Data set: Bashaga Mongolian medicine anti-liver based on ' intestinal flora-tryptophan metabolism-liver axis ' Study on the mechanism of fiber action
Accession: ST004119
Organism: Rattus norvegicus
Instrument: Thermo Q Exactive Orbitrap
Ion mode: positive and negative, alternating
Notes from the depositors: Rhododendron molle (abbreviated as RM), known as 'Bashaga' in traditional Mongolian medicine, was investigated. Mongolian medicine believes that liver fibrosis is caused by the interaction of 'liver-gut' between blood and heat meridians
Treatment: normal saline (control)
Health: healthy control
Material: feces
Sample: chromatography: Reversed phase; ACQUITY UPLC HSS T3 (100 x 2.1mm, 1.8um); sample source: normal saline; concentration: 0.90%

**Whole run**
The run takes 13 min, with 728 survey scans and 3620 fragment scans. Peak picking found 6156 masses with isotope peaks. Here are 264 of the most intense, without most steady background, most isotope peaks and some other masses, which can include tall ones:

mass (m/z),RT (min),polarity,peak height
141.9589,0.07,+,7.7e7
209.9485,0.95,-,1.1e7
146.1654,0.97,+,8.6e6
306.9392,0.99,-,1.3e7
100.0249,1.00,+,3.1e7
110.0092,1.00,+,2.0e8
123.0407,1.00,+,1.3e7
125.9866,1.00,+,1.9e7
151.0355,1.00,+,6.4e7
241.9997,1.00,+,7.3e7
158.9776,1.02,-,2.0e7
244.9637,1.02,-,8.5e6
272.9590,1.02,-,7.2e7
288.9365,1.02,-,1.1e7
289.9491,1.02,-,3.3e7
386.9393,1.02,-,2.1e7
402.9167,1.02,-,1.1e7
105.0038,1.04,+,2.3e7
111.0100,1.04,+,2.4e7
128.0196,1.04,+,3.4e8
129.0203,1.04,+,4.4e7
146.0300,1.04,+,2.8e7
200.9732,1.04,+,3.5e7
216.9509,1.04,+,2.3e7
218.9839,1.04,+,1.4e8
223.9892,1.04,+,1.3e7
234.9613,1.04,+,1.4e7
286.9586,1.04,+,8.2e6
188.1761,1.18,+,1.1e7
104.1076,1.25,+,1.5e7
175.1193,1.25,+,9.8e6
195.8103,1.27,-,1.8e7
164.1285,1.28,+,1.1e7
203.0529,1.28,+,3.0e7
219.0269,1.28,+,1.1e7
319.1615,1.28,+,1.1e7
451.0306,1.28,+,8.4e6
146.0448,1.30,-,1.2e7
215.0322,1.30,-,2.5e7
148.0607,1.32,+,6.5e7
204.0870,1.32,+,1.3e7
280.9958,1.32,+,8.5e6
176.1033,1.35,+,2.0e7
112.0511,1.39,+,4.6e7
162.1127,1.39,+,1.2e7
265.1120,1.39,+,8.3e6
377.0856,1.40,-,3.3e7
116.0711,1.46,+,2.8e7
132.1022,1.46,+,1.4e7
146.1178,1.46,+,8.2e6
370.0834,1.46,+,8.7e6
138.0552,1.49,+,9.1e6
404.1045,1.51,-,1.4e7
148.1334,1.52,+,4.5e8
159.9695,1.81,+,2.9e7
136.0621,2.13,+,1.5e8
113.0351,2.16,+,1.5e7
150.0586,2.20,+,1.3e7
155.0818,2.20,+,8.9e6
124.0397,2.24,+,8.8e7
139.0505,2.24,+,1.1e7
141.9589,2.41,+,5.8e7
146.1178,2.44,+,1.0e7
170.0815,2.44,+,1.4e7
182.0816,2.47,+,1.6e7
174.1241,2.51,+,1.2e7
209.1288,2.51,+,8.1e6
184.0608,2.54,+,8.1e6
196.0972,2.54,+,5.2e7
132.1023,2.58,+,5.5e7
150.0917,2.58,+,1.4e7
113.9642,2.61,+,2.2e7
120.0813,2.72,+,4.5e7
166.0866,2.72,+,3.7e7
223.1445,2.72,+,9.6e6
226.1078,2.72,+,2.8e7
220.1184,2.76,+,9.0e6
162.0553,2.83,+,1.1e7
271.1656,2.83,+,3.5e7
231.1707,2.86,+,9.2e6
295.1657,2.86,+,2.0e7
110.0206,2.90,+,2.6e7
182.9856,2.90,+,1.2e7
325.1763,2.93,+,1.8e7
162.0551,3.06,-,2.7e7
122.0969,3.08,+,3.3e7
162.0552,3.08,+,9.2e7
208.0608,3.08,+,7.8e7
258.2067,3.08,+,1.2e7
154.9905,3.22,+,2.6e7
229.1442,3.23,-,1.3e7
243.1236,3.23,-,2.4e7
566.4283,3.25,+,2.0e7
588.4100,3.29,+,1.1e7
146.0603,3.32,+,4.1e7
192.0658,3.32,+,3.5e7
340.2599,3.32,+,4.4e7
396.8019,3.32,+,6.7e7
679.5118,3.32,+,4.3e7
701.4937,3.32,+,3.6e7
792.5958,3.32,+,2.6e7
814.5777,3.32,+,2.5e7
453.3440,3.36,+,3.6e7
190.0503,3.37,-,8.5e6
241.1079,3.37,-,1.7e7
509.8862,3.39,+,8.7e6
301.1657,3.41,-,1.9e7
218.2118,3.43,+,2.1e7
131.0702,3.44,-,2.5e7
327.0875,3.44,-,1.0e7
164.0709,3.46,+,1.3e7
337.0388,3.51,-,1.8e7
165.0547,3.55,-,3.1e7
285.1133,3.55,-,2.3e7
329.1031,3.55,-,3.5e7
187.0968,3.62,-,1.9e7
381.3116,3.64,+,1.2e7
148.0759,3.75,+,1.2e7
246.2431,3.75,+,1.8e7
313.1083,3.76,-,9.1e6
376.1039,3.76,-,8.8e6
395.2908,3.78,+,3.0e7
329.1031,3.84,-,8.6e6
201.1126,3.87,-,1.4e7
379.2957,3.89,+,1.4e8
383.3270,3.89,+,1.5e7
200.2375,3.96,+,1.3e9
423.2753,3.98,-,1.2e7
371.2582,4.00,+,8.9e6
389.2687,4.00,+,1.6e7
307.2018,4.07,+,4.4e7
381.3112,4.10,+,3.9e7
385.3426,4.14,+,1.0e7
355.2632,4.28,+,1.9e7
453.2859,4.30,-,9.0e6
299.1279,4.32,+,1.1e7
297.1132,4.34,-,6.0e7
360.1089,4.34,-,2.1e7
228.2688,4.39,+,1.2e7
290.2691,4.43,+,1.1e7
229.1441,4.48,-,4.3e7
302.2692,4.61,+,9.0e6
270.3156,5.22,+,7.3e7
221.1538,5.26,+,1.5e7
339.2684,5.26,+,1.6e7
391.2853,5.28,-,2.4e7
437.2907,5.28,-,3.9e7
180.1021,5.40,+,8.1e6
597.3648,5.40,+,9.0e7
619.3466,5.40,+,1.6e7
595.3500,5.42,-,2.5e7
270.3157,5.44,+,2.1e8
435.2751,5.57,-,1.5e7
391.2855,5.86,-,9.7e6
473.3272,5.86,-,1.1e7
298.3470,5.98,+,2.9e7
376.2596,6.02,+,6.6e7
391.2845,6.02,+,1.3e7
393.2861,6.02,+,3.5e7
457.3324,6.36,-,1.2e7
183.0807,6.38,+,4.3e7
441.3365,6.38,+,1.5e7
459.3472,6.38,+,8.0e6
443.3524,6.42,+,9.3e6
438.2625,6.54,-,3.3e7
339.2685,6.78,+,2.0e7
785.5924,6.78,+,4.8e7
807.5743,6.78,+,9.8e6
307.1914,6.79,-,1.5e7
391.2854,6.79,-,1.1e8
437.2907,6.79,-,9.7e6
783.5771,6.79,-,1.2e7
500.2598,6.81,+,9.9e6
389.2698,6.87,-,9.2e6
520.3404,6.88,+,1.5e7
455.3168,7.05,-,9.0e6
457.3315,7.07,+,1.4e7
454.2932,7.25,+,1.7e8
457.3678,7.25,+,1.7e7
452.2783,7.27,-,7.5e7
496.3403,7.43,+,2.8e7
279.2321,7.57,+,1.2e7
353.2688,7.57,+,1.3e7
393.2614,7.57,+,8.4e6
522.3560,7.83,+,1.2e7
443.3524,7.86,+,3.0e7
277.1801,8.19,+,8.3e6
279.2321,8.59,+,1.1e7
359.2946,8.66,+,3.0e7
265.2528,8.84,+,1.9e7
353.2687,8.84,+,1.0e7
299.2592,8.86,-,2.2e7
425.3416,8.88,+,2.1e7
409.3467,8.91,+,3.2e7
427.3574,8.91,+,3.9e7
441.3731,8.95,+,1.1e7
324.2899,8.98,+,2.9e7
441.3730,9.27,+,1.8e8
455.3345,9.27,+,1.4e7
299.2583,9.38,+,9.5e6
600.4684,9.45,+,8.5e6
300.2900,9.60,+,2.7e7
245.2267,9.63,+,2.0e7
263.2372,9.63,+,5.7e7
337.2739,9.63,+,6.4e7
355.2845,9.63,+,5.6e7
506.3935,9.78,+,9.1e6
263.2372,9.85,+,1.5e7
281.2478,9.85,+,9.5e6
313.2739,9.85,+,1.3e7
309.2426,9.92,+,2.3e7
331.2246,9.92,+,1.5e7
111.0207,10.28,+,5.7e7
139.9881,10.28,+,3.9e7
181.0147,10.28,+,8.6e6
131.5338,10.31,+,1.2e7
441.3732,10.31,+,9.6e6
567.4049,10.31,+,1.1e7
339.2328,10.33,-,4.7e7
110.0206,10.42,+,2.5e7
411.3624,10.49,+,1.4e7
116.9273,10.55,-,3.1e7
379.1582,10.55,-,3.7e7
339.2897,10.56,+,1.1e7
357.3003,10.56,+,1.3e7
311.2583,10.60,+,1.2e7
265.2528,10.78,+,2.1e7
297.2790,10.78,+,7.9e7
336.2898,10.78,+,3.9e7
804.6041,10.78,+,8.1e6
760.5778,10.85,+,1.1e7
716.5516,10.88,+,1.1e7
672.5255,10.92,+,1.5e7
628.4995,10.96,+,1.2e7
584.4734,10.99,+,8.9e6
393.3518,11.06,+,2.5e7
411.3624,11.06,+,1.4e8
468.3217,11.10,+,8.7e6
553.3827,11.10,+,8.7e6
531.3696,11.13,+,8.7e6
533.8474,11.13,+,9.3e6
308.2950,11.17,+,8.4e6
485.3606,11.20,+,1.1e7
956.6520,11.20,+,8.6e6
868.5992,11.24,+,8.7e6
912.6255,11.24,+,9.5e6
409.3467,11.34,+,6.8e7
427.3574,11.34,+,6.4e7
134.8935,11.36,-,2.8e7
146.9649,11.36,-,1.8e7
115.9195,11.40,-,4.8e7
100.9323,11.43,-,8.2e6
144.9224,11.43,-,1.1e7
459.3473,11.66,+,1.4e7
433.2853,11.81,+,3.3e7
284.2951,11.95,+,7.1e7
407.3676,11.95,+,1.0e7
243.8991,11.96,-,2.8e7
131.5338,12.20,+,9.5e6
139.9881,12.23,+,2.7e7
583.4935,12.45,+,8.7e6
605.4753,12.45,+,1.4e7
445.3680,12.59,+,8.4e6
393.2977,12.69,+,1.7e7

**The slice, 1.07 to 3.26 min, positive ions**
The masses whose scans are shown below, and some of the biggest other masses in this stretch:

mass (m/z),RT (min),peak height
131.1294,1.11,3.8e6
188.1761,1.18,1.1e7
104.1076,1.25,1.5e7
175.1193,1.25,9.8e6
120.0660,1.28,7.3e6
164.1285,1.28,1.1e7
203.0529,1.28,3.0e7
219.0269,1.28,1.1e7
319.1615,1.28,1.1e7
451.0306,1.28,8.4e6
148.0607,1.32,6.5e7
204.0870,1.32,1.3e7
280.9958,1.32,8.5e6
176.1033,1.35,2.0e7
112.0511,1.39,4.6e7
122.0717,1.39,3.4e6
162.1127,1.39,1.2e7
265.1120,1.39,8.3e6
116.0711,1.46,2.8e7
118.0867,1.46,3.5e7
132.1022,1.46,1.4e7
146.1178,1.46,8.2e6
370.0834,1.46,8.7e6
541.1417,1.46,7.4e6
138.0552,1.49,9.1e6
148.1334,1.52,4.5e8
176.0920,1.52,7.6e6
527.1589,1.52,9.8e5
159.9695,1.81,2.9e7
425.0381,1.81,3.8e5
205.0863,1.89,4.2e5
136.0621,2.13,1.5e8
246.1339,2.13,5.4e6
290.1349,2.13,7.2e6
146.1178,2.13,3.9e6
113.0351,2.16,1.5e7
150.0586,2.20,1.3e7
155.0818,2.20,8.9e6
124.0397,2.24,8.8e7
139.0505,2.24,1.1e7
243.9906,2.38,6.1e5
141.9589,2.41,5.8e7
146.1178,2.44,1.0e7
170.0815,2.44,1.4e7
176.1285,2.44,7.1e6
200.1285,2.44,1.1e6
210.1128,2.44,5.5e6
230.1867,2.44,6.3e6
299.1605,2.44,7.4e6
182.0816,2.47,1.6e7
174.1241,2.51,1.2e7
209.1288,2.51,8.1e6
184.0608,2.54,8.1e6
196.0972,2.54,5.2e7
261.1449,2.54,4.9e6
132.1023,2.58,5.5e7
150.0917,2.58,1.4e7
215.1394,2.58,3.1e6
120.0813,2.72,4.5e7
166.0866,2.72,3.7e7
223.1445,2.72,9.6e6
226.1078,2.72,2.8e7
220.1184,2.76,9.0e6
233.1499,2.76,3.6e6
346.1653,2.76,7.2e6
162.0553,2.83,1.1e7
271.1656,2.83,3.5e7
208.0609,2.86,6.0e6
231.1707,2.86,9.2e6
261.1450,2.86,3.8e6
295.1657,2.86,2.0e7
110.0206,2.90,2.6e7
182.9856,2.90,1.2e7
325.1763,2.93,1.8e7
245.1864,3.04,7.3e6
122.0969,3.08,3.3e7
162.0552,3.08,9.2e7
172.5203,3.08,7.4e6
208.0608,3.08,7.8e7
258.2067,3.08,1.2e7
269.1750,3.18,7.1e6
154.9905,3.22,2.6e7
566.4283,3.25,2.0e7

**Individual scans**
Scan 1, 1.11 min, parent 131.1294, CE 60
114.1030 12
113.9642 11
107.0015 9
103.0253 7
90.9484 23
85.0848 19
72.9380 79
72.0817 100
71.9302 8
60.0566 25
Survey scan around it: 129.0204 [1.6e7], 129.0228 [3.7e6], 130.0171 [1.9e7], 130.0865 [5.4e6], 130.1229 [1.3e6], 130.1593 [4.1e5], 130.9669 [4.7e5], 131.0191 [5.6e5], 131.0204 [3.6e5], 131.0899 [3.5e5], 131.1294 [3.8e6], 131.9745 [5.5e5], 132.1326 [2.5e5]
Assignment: [M+H]+ of C5H14N4; best candidate, uncertain: Agmatine, N=C(N)NCCCCN. (p = 0.63). Likely class: Organonitrogen compounds.
Chance of each structure for C5H14N4 [M+H]+:
- 63% Agmatine, N=C(N)NCCCCN
- 37% not listed
Annotated peaks:
- 72.0817 C4H10N+
- 114.1030 C5H12N3+

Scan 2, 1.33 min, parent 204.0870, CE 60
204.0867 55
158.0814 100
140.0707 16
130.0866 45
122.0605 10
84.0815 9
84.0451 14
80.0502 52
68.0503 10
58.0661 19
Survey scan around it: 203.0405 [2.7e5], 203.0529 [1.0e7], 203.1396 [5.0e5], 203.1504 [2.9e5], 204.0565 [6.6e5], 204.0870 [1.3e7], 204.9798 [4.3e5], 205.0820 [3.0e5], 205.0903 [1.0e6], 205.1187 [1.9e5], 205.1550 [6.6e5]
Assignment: Likely formula C8H13NO5 ([M+H]+, ion C8H14NO5+). This scan alone may not settle the call. (p = 0.85).
Annotated peaks:
- 58.0661 C3H8N+
- 68.0503 C4H6N+
- 80.0502 C5H6N+
- 84.0451 C4H6NO+
- 84.0815 C5H10N+
- 122.0605 C7H8NO+
- 130.0866 C6H12NO2+
- 140.0707 C7H10NO2+
- 158.0814 C7H12NO3+
- 204.0867 precursor

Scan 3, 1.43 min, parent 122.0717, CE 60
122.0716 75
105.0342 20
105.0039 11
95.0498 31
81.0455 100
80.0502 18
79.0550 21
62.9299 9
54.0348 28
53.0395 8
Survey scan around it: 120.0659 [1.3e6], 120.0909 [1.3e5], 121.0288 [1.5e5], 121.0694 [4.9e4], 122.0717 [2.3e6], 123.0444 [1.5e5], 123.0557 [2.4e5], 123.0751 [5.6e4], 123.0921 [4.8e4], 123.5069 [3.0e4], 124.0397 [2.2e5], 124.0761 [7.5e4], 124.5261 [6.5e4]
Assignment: Composition C6H8N3+; not identified further. This scan alone may not settle the call. (p = 0.93).
Chance of each structure for C6H9N3O [M+H-H2O]+:
- 29% 4-Amino-5-hydroxymethyl-2-methylpyrimidine, Cc1ncc(CO)c(=N)[nH]1
- 71% not listed
Annotated peaks:
- 53.0395 C4H5+
- 54.0348 C3H4N+
- 80.0502 C5H6N+
- 81.0455 C4H5N2+
- 122.0716 precursor

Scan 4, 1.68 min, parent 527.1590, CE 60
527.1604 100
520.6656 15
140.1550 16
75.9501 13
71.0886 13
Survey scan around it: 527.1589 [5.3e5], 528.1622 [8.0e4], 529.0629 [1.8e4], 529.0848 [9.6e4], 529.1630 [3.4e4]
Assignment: Best ion formula, uncertain: C18H32NaO16+.

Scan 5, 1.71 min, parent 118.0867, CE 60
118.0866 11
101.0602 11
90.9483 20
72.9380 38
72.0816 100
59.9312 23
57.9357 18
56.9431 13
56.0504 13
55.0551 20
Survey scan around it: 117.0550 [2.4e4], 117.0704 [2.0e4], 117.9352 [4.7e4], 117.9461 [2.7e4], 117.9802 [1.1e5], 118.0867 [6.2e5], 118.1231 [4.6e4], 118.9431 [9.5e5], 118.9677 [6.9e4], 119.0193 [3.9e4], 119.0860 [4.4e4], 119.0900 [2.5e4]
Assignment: Composition C5H12NO2+; not identified further. (p = 0.99). Likely class: Carboxylic acids and derivatives.
Annotated peaks:
- 55.0551 C4H7+
- 56.0504 C3H6N+
- 72.0816 C4H10N+
- 101.0602 C5H9O2+
- 118.0866 precursor

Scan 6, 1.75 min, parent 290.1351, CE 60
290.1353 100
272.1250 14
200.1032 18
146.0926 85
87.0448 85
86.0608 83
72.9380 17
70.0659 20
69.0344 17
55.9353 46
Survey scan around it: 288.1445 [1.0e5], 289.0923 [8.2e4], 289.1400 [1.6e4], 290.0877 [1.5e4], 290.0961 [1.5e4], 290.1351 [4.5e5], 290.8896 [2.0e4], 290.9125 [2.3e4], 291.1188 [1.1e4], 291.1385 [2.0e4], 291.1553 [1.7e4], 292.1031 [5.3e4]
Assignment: Composition C11H20N3O6+; not identified further. (p = 0.98).
Annotated peaks:
- 69.0344 C4H5O+
- 70.0659 C4H8N+
- 86.0608 C4H8NO+
- 87.0448 C4H7O2+
- 146.0926 C5H12N3O2+
- 200.1032 C8H14N3O3+
- 272.1250 C11H18N3O5+
- 290.1353 precursor

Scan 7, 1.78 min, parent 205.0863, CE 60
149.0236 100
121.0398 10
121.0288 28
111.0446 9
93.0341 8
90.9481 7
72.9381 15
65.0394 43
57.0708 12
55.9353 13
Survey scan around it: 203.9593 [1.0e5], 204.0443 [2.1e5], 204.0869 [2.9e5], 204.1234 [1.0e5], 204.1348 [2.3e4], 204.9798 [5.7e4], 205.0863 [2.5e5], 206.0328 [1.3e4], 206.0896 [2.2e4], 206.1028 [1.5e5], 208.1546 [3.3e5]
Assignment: [M+H-H2O]+ of C12H14O4: Monobutyl phthalate, CCCCOC(=O)c1ccccc1C(=O)O, or an isomer much like it. (p = 0.91). Likely class: Benzene and substituted derivatives.
Chance of each structure for C12H14O4 [M+H-H2O]+:
- 47% Monobutyl phthalate, CCCCOC(=O)c1ccccc1C(=O)O
- 53% not listed
Annotated peaks:
- 57.0708 C4H9+
- 65.0394 C5H5+
- 93.0341 C6H5O+
- 111.0446 C6H7O2+
- 121.0288 C7H5O2+
- 149.0236 C8H5O3+

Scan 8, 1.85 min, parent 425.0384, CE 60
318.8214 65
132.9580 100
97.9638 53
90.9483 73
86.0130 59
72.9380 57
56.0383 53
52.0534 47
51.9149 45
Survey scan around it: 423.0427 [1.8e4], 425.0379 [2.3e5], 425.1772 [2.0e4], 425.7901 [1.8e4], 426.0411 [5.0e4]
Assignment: Likely inorganic or metal-containing ion. (p = 0.65)

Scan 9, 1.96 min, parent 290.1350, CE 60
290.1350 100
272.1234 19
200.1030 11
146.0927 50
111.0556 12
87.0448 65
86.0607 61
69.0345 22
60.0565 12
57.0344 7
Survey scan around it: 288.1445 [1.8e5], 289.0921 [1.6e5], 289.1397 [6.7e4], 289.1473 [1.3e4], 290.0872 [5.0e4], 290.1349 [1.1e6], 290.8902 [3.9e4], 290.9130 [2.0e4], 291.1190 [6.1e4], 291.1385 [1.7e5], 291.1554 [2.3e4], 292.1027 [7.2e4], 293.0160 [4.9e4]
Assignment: Composition C11H20N3O6+; not identified further. (p = 0.98).
Annotated peaks:
- 57.0344 C3H5O+
- 69.0345 C4H5O+
- 86.0607 C4H8NO+
- 87.0448 C4H7O2+
- 111.0556 C5H7N2O+
- 146.0927 C5H12N3O2+
- 290.1350 precursor

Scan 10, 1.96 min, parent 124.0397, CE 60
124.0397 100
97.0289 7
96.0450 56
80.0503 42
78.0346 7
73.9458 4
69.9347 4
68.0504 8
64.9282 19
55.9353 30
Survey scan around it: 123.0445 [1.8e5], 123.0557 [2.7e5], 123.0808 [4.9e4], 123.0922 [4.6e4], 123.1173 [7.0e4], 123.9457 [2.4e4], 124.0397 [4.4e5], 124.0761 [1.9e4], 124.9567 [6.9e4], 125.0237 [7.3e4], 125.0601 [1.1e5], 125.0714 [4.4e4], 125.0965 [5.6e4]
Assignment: Composition C6H6NO2+; not identified further. (p = 0.97).
Chance of each structure:
- 16% nicotinic acid, O=C(O)c1cccnc1 as [M+H]+
- 10% 2-hydroxy-1,2-dihydropyridine-3-carboxylic acid, O=C(O)C1=CC=CNC1O as [M+H-H2O]+
- 8% 2-hydroxy-1,2-dihydropyridine-5-carboxylic acid, O=C(O)C1=CNC(O)C=C1 as [M+H-H2O]+
- 5% 2-hydroxy-1,2-dihydropyridine-6-carboxylic acid, O=C(O)C1=CC=CC(O)N1 as [M+H-H2O]+
- 3% 4-(hydroxymethyl)-1H-pyrrole-3-carboxylic acid, O=C(O)c1c[nH]cc1CO as [M+H-H2O]+ (in silico)
- 58% not listed
Annotated peaks:
- 68.0504 C4H6N+
- 78.0346 C5H4N+
- 80.0503 C5H6N+
- 96.0450 C5H6NO+
- 97.0289 C5H5O2+
- 124.0397 precursor

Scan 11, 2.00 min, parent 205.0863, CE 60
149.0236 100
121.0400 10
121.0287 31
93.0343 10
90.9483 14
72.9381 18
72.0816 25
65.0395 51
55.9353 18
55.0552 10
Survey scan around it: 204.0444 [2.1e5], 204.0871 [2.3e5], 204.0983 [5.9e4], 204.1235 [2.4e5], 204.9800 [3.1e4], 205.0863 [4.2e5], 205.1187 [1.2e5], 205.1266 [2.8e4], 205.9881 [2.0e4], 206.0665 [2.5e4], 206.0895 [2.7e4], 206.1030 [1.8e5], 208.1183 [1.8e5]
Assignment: Likely Monobutyl phthalate, CCCCOC(=O)c1ccccc1C(=O)O or a close isomer (C12H14O4, [M+H-H2O]+). (p = 0.90). Likely class: Benzene and substituted derivatives.
Chance of each structure for C12H14O4 [M+H-H2O]+:
- 46% Monobutyl phthalate, CCCCOC(=O)c1ccccc1C(=O)O
- 54% not listed
Annotated peaks:
- 55.0552 C4H7+
- 65.0395 C5H5+
- 93.0343 C6H5O+
- 121.0287 C7H5O2+
- 149.0236 C8H5O3+

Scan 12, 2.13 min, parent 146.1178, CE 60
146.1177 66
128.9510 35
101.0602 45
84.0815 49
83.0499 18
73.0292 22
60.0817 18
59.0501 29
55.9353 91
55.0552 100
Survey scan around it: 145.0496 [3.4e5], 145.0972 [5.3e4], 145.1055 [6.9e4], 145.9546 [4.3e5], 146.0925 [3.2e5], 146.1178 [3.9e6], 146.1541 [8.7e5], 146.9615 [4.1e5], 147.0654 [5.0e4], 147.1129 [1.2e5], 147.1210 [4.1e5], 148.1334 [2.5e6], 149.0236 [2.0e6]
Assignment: Composition C7H16NO2+; not identified further. (p = 0.98).
Annotated peaks:
- 55.0552 C4H7+
- 59.0501 C3H7O+
- 60.0817 C3H10N+
- 73.0292 C3H5O2+
- 83.0499 C5H7O+
- 84.0815 C5H10N+
- 101.0602 C5H9O2+
- 146.1177 precursor

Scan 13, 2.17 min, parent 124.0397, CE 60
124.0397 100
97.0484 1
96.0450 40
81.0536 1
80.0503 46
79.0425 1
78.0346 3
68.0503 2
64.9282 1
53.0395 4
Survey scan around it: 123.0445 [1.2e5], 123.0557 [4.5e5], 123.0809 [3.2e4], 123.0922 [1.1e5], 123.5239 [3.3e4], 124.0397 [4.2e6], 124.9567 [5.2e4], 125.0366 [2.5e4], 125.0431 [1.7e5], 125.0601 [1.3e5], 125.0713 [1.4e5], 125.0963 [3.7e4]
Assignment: Putatively nicotinic acid (C6H5NO2, [M+H]+): c1ncccc1C(=O)O The isomer Isonicotinic acid (O=C(O)c1ccncc1) fits about as well. Belongs to Pyridines and derivatives.
Annotated peaks:
- 53.0395 C4H5+
- 68.0503 C4H6N+
- 78.0346 C5H4N+
- 80.0503 C5H6N+
- 96.0450 C5H6NO+
- 124.0397 precursor

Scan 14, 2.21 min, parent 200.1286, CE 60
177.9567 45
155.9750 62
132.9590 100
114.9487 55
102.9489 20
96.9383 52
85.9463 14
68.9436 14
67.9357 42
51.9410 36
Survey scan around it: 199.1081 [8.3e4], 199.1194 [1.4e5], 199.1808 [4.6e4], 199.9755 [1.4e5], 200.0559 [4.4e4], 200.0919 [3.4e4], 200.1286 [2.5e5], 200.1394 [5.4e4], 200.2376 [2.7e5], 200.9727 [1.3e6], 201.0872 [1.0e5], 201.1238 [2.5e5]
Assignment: Best ion formula, uncertain: C10H18NO3+. This ion alone may not settle the call. Some main peaks are unassigned, so the spectrum may be mixed. The spectrum may be mixed.

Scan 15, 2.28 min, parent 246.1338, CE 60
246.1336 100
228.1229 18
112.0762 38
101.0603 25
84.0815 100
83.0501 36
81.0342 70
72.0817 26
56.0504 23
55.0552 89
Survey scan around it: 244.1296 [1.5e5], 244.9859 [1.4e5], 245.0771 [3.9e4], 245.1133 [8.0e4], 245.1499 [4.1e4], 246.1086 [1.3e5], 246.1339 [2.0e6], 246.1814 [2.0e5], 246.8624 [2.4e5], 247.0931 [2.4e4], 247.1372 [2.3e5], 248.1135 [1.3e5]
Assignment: Composition C11H20NO5+; not identified further. (p = 0.96).
Annotated peaks:
- 55.0552 C4H7+
- 56.0504 C3H6N+
- 72.0817 C4H10N+
- 81.0342 C5H5O+
- 83.0501 C5H7O+
- 84.0815 C5H10N+
- 101.0603 C5H9O2+
- 112.0762 C6H10NO+
- 246.1336 precursor

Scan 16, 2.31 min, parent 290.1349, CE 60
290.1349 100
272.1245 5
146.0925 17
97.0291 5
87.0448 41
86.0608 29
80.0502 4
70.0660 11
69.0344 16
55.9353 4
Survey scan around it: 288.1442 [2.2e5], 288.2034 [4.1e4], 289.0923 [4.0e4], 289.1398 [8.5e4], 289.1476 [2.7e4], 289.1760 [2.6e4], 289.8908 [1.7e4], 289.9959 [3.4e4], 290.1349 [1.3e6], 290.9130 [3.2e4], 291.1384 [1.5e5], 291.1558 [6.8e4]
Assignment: Composition C11H20N3O6+; not identified further. (p = 0.98).
Annotated peaks:
- 69.0344 C4H5O+
- 70.0660 C4H8N+
- 80.0502 C5H6N+
- 86.0608 C4H8NO+
- 87.0448 C4H7O2+
- 97.0291 C5H5O2+
- 146.0925 C5H12N3O2+
- 290.1349 precursor

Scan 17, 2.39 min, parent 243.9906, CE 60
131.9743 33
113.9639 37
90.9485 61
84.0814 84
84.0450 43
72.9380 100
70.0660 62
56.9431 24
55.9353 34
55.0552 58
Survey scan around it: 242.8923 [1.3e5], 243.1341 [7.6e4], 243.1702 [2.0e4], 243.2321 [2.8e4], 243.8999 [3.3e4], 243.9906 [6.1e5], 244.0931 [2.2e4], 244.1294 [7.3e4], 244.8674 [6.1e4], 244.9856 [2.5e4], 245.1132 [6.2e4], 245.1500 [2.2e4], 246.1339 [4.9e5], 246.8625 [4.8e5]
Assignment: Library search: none. No formula scored well.

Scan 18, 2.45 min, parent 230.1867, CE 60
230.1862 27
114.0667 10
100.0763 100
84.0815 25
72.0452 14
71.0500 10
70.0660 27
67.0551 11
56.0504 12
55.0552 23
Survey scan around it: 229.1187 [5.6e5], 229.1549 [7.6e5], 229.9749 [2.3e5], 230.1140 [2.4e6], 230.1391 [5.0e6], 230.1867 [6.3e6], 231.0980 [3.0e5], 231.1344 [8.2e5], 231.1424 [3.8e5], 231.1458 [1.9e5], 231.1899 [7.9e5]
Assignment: Best ion formula, uncertain: C11H24N3O2+. (p = 0.55) The spectrum may be mixed.
Annotated peaks:
- 55.0552 C4H7+
- 56.0504 C3H6N+
- 67.0551 C5H7+
- 70.0660 C4H8N+
- 71.0500 C4H7O+
- 72.0452 C3H6NO+
- 84.0815 C5H10N+
- 100.0763 C5H10NO+
- 114.0667 C4H8N3O+
- 230.1862 precursor

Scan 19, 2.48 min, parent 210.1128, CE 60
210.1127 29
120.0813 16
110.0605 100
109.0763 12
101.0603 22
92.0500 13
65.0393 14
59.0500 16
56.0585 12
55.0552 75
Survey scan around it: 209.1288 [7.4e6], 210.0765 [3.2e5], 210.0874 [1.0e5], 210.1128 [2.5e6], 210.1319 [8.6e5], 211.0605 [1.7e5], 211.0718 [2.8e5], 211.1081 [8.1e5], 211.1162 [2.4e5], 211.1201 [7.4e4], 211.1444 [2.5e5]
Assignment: Composition C11H16NO3+; not identified further. (p = 0.91).
Annotated peaks:
- 55.0552 C4H7+
- 59.0500 C3H7O+
- 65.0393 C5H5+
- 92.0500 C6H6N+
- 101.0603 C5H9O2+
- 110.0605 C6H8NO+
- 120.0813 C8H10N+
- 210.1127 precursor

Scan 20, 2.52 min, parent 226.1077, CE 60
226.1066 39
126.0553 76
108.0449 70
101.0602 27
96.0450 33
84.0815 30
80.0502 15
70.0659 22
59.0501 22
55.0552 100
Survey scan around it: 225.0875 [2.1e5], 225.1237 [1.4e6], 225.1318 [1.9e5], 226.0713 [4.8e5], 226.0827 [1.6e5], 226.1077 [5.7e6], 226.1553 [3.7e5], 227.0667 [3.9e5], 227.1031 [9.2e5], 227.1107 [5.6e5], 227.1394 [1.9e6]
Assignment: Composition C11H16NO4+; not identified further. (p = 0.96).
Annotated peaks:
- 55.0552 C4H7+
- 59.0501 C3H7O+
- 70.0659 C4H8N+
- 80.0502 C5H6N+
- 84.0815 C5H10N+
- 96.0450 C5H6NO+
- 101.0602 C5H9O2+
- 108.0449 C6H6NO+
- 126.0553 C6H8NO2+
- 226.1066 precursor

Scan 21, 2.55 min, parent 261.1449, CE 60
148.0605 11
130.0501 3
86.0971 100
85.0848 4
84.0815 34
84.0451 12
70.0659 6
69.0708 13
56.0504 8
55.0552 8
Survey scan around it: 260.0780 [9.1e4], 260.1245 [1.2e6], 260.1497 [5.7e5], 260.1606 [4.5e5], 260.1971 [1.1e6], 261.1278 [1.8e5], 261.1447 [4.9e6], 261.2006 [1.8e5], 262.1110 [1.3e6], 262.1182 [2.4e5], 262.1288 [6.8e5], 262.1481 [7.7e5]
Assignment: [M+H]+ of C11H20N2O5. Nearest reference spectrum Leu-Glu, CC(C)CC(N)C(=O)NC(CCC(=O)O)C(=O)O; the fit is partial, so an isomer is as likely. Compound class: Organic acids and derivatives > Carboxylic acids and derivatives.
Annotated peaks:
- 69.0708 C5H9+
- 70.0659 C4H8N+
- 84.0451 C4H6NO+
- 84.0815 C5H10N+
- 86.0971 C5H12N+
- 130.0501 C5H8NO3+
- 148.0605 C5H10NO4+

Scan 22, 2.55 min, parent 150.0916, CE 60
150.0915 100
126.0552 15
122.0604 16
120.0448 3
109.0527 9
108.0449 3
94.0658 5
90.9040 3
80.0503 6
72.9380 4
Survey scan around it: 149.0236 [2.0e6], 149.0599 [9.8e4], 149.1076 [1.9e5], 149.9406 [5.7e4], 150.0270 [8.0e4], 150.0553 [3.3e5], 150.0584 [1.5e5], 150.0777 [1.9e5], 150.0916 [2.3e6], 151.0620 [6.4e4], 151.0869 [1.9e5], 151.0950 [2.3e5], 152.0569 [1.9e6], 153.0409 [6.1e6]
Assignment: Composition C9H12NO+; not identified further. (p = 0.97).
Annotated peaks:
- 80.0503 C5H6N+
- 94.0658 C6H8N+
- 108.0449 C6H6NO+
- 109.0527 C6H7NO+•
- 120.0448 C7H6NO+
- 122.0604 C7H8NO+
- 150.0915 precursor

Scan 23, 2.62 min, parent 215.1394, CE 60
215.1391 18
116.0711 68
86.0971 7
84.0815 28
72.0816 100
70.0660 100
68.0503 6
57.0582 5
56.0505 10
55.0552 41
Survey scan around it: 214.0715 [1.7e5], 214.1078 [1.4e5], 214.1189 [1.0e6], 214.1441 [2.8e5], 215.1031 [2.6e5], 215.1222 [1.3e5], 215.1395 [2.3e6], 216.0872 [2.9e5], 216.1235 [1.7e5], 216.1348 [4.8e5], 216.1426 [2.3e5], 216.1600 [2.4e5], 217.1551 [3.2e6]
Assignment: Likely formula C10H18N2O3 ([M+H]+, ion C10H19N2O3+). (p = 0.89). Likely class: Carboxylic acids and derivatives.
Chance of each structure for C10H18N2O3 [M+H]+:
- 6% 1-[2-(propylamino)acetyl]pyrrolidine-2-carboxylic acid, CCCNCC(=O)N1CCCC1C(=O)O
- 5% Valylproline, CC(C)C(N)C(=O)N1CCCC1C(=O)O
- 4% 1-[2-(propan-2-ylamino)acetyl]pyrrolidine-2-carboxylic acid, CC(C)NCC(=O)N1CCCC1C(=O)O
- 85% not listed
Annotated peaks:
- 55.0552 C4H7+
- 56.0505 C3H6N+
- 68.0503 C4H6N+
- 70.0660 C4H8N+
- 72.0816 C4H10N+
- 84.0815 C5H10N+
- 86.0971 C5H12N+
- 116.0711 C5H10NO2+
- 215.1391 precursor

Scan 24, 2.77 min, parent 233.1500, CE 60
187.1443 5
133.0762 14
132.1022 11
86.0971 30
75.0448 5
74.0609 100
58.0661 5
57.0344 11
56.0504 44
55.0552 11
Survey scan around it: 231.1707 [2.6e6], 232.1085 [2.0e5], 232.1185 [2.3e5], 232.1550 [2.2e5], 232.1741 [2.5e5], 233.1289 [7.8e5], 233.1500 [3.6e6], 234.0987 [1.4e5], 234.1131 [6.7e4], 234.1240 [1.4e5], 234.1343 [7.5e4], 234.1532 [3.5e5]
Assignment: Likely formula C10H20N2O4 ([M+H]+, ion C10H21N2O4+). (p = 0.99). Likely class: Carboxylic acids and derivatives.
Chance of each structure for C10H20N2O4 [M+H]+:
- 8% Threonylleucine, CC(C)CC(NC(=O)C(N)C(C)O)C(=O)O
- 4% Thr-Ile, CCC(C)C(NC(=O)C(N)C(C)O)C(=O)O
- 88% not listed
Annotated peaks:
- 55.0552 C4H7+
- 56.0504 C3H6N+
- 57.0344 C3H5O+
- 58.0661 C3H8N+
- 74.0609 C3H8NO+
- 75.0448 C3H7O2+
- 86.0971 C5H12N+
- 132.1022 C6H14NO2+
- 133.0762 C8H9N2+
- 187.1443 C9H19N2O2+

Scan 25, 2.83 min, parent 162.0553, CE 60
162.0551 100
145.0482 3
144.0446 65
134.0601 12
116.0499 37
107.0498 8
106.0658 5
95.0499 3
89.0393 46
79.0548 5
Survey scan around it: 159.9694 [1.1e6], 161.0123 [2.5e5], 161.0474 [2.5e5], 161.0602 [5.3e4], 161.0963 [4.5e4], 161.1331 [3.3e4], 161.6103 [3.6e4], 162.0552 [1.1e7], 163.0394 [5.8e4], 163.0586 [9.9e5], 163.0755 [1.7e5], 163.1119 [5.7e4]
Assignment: Composition C9H8NO2+; not identified further. (p = 1.00). Likely class: Quinolines and derivatives. Possibly formed in the source.
Annotated peaks:
- 79.0548 C6H7+
- 89.0393 C7H5+
- 95.0499 C6H7O+
- 106.0658 C7H8N+
- 107.0498 C7H7O+
- 116.0499 C8H6N+
- 134.0601 C8H8NO+
- 144.0446 C9H6NO+
- 162.0551 precursor

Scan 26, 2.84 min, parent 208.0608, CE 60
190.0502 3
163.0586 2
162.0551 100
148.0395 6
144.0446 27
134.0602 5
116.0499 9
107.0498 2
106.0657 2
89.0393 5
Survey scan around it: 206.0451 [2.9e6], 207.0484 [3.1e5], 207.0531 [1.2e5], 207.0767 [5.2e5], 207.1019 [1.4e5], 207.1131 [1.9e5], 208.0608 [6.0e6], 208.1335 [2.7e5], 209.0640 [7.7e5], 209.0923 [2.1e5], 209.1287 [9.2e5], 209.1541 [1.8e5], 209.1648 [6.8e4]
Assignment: Likely formula C10H9NO4 ([M+H]+, ion C10H10NO4+). (p = 0.99). Likely class: Indoles and derivatives.
Chance of each structure for C10H9NO4 [M+H]+:
- 14% 2-(7-hydroxy-2-oxo-1,3-dihydroindol-3-yl)acetic acid, O=C(O)CC1C(=O)Nc2c(O)cccc21
- 5% 2-(6-hydroxy-2-oxo-1,3-dihydroindol-3-yl)acetic acid, O=C(O)CC1C(=O)Nc2cc(O)ccc21
- 3% 2-(5-hydroxy-2-oxo-1,3-dihydroindol-3-yl)acetic acid, O=C(O)CC1C(=O)Nc2ccc(O)cc21 (in silico)
- 78% not listed
Annotated peaks:
- 89.0393 C7H5+
- 116.0499 C8H6N+
- 134.0602 C8H8NO+
- 144.0446 C9H6NO+
- 148.0395 C8H6NO2+
- 162.0551 C9H8NO2+

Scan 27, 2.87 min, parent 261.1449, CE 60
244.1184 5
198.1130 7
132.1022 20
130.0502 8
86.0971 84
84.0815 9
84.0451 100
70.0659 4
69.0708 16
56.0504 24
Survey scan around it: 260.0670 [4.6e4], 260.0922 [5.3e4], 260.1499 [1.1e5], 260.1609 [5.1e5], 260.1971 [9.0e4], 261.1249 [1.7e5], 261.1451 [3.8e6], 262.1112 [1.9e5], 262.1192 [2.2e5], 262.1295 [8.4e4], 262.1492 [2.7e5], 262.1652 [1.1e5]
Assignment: Tentative: gamma-Glutamylleucine (C11H20N2O5, [M+H]+), CC(C)CC(N=C(O)CCC(N)C(=O)O)C(=O)O, or a close isomer. (Carboxylic acids and derivatives).
Annotated peaks:
- 56.0504 C3H6N+
- 84.0451 C4H6NO+
- 86.0971 C5H12N+
- 130.0502 C5H8NO3+
- 132.1022 C6H14NO2+
- 198.1130 C10H16NO3+
- 244.1184 C11H18NO5+

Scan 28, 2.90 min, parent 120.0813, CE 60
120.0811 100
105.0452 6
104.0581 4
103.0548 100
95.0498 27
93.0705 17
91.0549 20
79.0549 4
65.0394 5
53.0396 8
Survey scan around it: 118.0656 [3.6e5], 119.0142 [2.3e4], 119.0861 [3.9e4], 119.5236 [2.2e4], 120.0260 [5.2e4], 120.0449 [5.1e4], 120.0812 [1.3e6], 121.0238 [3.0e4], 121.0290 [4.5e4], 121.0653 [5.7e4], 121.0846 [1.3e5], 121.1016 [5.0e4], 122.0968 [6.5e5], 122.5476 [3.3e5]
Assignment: Composition C8H10N+; not identified further. Possibly formed in the source. (p = 1.00).
Annotated peaks:
- 53.0396 C4H5+
- 65.0394 C5H5+
- 91.0549 C7H7+
- 93.0705 C7H9+
- 103.0548 C8H7+
- 120.0811 precursor

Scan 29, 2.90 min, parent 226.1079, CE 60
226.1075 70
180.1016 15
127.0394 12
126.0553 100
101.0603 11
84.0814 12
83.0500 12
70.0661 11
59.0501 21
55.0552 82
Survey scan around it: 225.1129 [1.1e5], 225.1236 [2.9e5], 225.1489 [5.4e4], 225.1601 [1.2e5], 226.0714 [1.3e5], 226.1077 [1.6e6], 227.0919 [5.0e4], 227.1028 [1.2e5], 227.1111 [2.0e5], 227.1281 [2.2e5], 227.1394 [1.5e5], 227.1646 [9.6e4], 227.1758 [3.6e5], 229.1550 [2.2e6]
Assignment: Composition C11H16NO4+; not identified further. (p = 0.99).
Annotated peaks:
- 55.0552 C4H7+
- 59.0501 C3H7O+
- 70.0661 C4H8N+
- 83.0500 C5H7O+
- 84.0814 C5H10N+
- 101.0603 C5H9O2+
- 126.0553 C6H8NO2+
- 127.0394 C6H7O3+
- 226.1075 precursor

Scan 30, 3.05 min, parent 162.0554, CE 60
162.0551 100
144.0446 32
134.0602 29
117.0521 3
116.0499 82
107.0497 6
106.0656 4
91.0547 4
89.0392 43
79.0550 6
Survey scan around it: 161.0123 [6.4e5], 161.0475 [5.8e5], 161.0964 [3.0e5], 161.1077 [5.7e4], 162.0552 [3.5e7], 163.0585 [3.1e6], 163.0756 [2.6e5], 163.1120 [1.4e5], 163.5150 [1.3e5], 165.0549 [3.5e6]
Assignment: Composition C9H8NO2+; not identified further. (p = 1.00). Likely class: Quinolines and derivatives. Possibly formed in the source.
Annotated peaks:
- 79.0550 C6H7+
- 89.0392 C7H5+
- 91.0547 C7H7+
- 106.0656 C7H8N+
- 107.0497 C7H7O+
- 116.0499 C8H6N+
- 134.0602 C8H8NO+
- 144.0446 C9H6NO+
- 162.0551 precursor

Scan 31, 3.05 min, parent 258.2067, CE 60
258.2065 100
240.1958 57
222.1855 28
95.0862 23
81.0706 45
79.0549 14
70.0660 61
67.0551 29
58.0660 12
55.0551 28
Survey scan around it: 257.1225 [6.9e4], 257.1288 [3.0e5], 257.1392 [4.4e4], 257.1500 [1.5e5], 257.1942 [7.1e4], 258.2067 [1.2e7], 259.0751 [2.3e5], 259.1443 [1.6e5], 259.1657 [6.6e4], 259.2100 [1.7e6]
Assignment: Likely formula C14H27NO3 ([M+H]+, ion C14H28NO3+). (p = 0.97).
Chance of each structure for C14H27NO3 [M+H]+:
- 46% CC1NC(CCCCCCCC(=O)O)CCC1O
- 54% not listed
Annotated peaks:
- 55.0551 C4H7+
- 58.0660 C3H8N+
- 67.0551 C5H7+
- 70.0660 C4H8N+
- 79.0549 C6H7+
- 81.0706 C6H9+
- 95.0862 C7H11+
- 222.1855 C14H24NO+
- 258.2065 precursor

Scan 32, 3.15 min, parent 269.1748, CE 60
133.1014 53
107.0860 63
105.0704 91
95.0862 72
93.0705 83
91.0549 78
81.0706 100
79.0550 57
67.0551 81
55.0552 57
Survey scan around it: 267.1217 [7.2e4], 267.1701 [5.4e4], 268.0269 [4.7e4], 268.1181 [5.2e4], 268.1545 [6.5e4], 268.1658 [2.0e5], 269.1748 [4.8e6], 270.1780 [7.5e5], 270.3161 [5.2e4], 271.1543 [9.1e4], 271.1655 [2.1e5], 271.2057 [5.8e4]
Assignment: Composition C15H25O4+; not identified further. (p = 1.00).
Annotated peaks:
- 55.0552 C4H7+
- 67.0551 C5H7+
- 79.0550 C6H7+
- 81.0706 C6H9+
- 91.0549 C7H7+
- 93.0705 C7H9+
- 95.0862 C7H11+
- 105.0704 C8H9+
- 107.0860 C8H11+
- 133.1014 C10H13+

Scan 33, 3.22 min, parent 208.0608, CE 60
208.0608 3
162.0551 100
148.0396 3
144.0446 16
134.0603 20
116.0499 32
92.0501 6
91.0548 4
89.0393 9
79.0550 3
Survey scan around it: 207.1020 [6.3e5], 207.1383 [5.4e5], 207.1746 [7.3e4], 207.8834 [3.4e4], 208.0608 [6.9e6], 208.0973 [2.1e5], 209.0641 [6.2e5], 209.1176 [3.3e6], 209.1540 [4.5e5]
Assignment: Likely formula C10H9NO4 ([M+H]+, ion C10H10NO4+). (p = 0.99). Likely class: Indoles and derivatives.
Chance of each structure for C10H9NO4 [M+H]+:
- 14% 2-(7-hydroxy-2-oxo-1,3-dihydroindol-3-yl)acetic acid, O=C(O)CC1C(=O)Nc2c(O)cccc21
- 5% 2-(6-hydroxy-2-oxo-1,3-dihydroindol-3-yl)acetic acid, O=C(O)CC1C(=O)Nc2cc(O)ccc21
- 3% 2-(5-hydroxy-2-oxo-1,3-dihydroindol-3-yl)acetic acid, O=C(O)CC1C(=O)Nc2ccc(O)cc21 (in silico)
- 78% not listed
Annotated peaks:
- 89.0393 C7H5+
- 92.0501 C6H6N+
- 116.0499 C8H6N+
- 134.0603 C8H8NO+
- 144.0446 C9H6NO+
- 162.0551 C9H8NO2+
- 208.0608 precursor

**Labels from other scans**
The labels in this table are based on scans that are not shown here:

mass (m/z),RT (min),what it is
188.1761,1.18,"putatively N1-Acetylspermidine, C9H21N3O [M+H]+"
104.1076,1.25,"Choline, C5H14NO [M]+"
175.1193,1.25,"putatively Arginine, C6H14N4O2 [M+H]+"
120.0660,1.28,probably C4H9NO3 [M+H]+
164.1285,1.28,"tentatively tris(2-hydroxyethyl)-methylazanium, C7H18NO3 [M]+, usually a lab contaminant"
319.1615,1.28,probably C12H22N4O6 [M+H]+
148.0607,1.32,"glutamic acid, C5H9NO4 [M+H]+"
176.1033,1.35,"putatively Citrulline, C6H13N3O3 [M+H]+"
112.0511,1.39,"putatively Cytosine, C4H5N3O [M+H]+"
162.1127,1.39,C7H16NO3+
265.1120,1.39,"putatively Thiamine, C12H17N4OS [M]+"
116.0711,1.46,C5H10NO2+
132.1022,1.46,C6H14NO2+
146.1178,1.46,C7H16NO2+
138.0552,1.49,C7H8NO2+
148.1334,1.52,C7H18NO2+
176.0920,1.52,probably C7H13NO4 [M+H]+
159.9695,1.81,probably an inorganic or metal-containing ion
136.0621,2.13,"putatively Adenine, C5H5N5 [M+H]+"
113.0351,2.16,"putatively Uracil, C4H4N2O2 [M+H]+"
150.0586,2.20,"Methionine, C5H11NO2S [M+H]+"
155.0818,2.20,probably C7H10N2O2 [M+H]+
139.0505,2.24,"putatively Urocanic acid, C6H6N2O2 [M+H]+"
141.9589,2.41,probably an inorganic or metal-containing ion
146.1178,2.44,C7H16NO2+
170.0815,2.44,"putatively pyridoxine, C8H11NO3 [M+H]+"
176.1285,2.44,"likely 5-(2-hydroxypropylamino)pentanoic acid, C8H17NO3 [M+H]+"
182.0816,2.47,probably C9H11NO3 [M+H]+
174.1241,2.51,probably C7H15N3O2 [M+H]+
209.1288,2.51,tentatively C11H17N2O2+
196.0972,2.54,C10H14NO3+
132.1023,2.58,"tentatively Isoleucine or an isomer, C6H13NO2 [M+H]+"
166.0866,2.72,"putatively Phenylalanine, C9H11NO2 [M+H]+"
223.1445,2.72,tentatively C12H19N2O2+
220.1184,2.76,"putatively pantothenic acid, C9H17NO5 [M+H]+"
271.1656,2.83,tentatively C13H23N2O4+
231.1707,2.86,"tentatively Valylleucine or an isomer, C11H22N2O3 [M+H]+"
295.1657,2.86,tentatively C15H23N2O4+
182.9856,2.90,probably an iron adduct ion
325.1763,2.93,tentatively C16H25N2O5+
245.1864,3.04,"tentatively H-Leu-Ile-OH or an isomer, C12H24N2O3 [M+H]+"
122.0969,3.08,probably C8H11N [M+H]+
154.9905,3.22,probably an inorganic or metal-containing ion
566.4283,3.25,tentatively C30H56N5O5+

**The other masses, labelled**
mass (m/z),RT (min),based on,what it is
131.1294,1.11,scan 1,"tentatively Agmatine, C5H14N4 [M+H]+"
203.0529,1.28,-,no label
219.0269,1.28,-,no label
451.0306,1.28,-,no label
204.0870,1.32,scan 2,probably C8H13NO5 [M+H]+
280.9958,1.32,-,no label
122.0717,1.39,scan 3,probably C6H8N3+
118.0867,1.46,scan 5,C5H12NO2+
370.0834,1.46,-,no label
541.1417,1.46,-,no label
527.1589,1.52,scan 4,tentatively C18H32NaO16+
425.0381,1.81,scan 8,probably an inorganic or metal-containing ion
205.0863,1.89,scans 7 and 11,"Monobutyl phthalate or an isomer, C12H14O4 [M+H-H2O]+, usually a lab contaminant"
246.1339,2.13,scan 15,C11H20NO5+
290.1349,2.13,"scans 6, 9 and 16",C11H20N3O6+
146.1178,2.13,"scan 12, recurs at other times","C7H16NO2+ (perhaps background, or a peak's tail)"
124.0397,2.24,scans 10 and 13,"putatively nicotinic acid or an isomer, C6H5NO2 [M+H]+"
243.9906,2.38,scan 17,no label
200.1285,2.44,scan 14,tentatively C10H18NO3+ (the spectrum may be mixed)
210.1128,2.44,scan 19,C11H16NO3+
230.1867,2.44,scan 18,tentatively C11H24N3O2+ (the spectrum may be mixed)
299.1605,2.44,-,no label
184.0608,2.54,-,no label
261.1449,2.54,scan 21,"tentatively Leu-Glu or an isomer, C11H20N2O5 [M+H]+"
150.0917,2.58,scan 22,C9H12NO+
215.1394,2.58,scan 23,probably C10H18N2O3 [M+H]+
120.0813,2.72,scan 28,C8H10N+
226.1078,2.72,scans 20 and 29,C11H16NO4+
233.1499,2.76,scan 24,probably C10H20N2O4 [M+H]+
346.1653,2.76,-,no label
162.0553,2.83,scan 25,C9H8NO2+
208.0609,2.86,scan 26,probably C10H9NO4 [M+H]+
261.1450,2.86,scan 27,"tentatively gamma-Glutamylleucine or an isomer, C11H20N2O5 [M+H]+"
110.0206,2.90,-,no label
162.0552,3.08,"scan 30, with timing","C9H8NO2+, probably an in-source fragment of the molecule that gives 208.0608 (C10H9NO4)"
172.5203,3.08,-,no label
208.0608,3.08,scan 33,probably C10H9NO4 [M+H]+
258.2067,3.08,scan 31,probably C14H27NO3 [M+H]+
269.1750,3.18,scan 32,C15H25O4+

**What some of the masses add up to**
- At 3.08 min, 2 masses probably come from one molecule, C10H9NO4: 208.0608 [M+H]+ and 162.0552 fragment.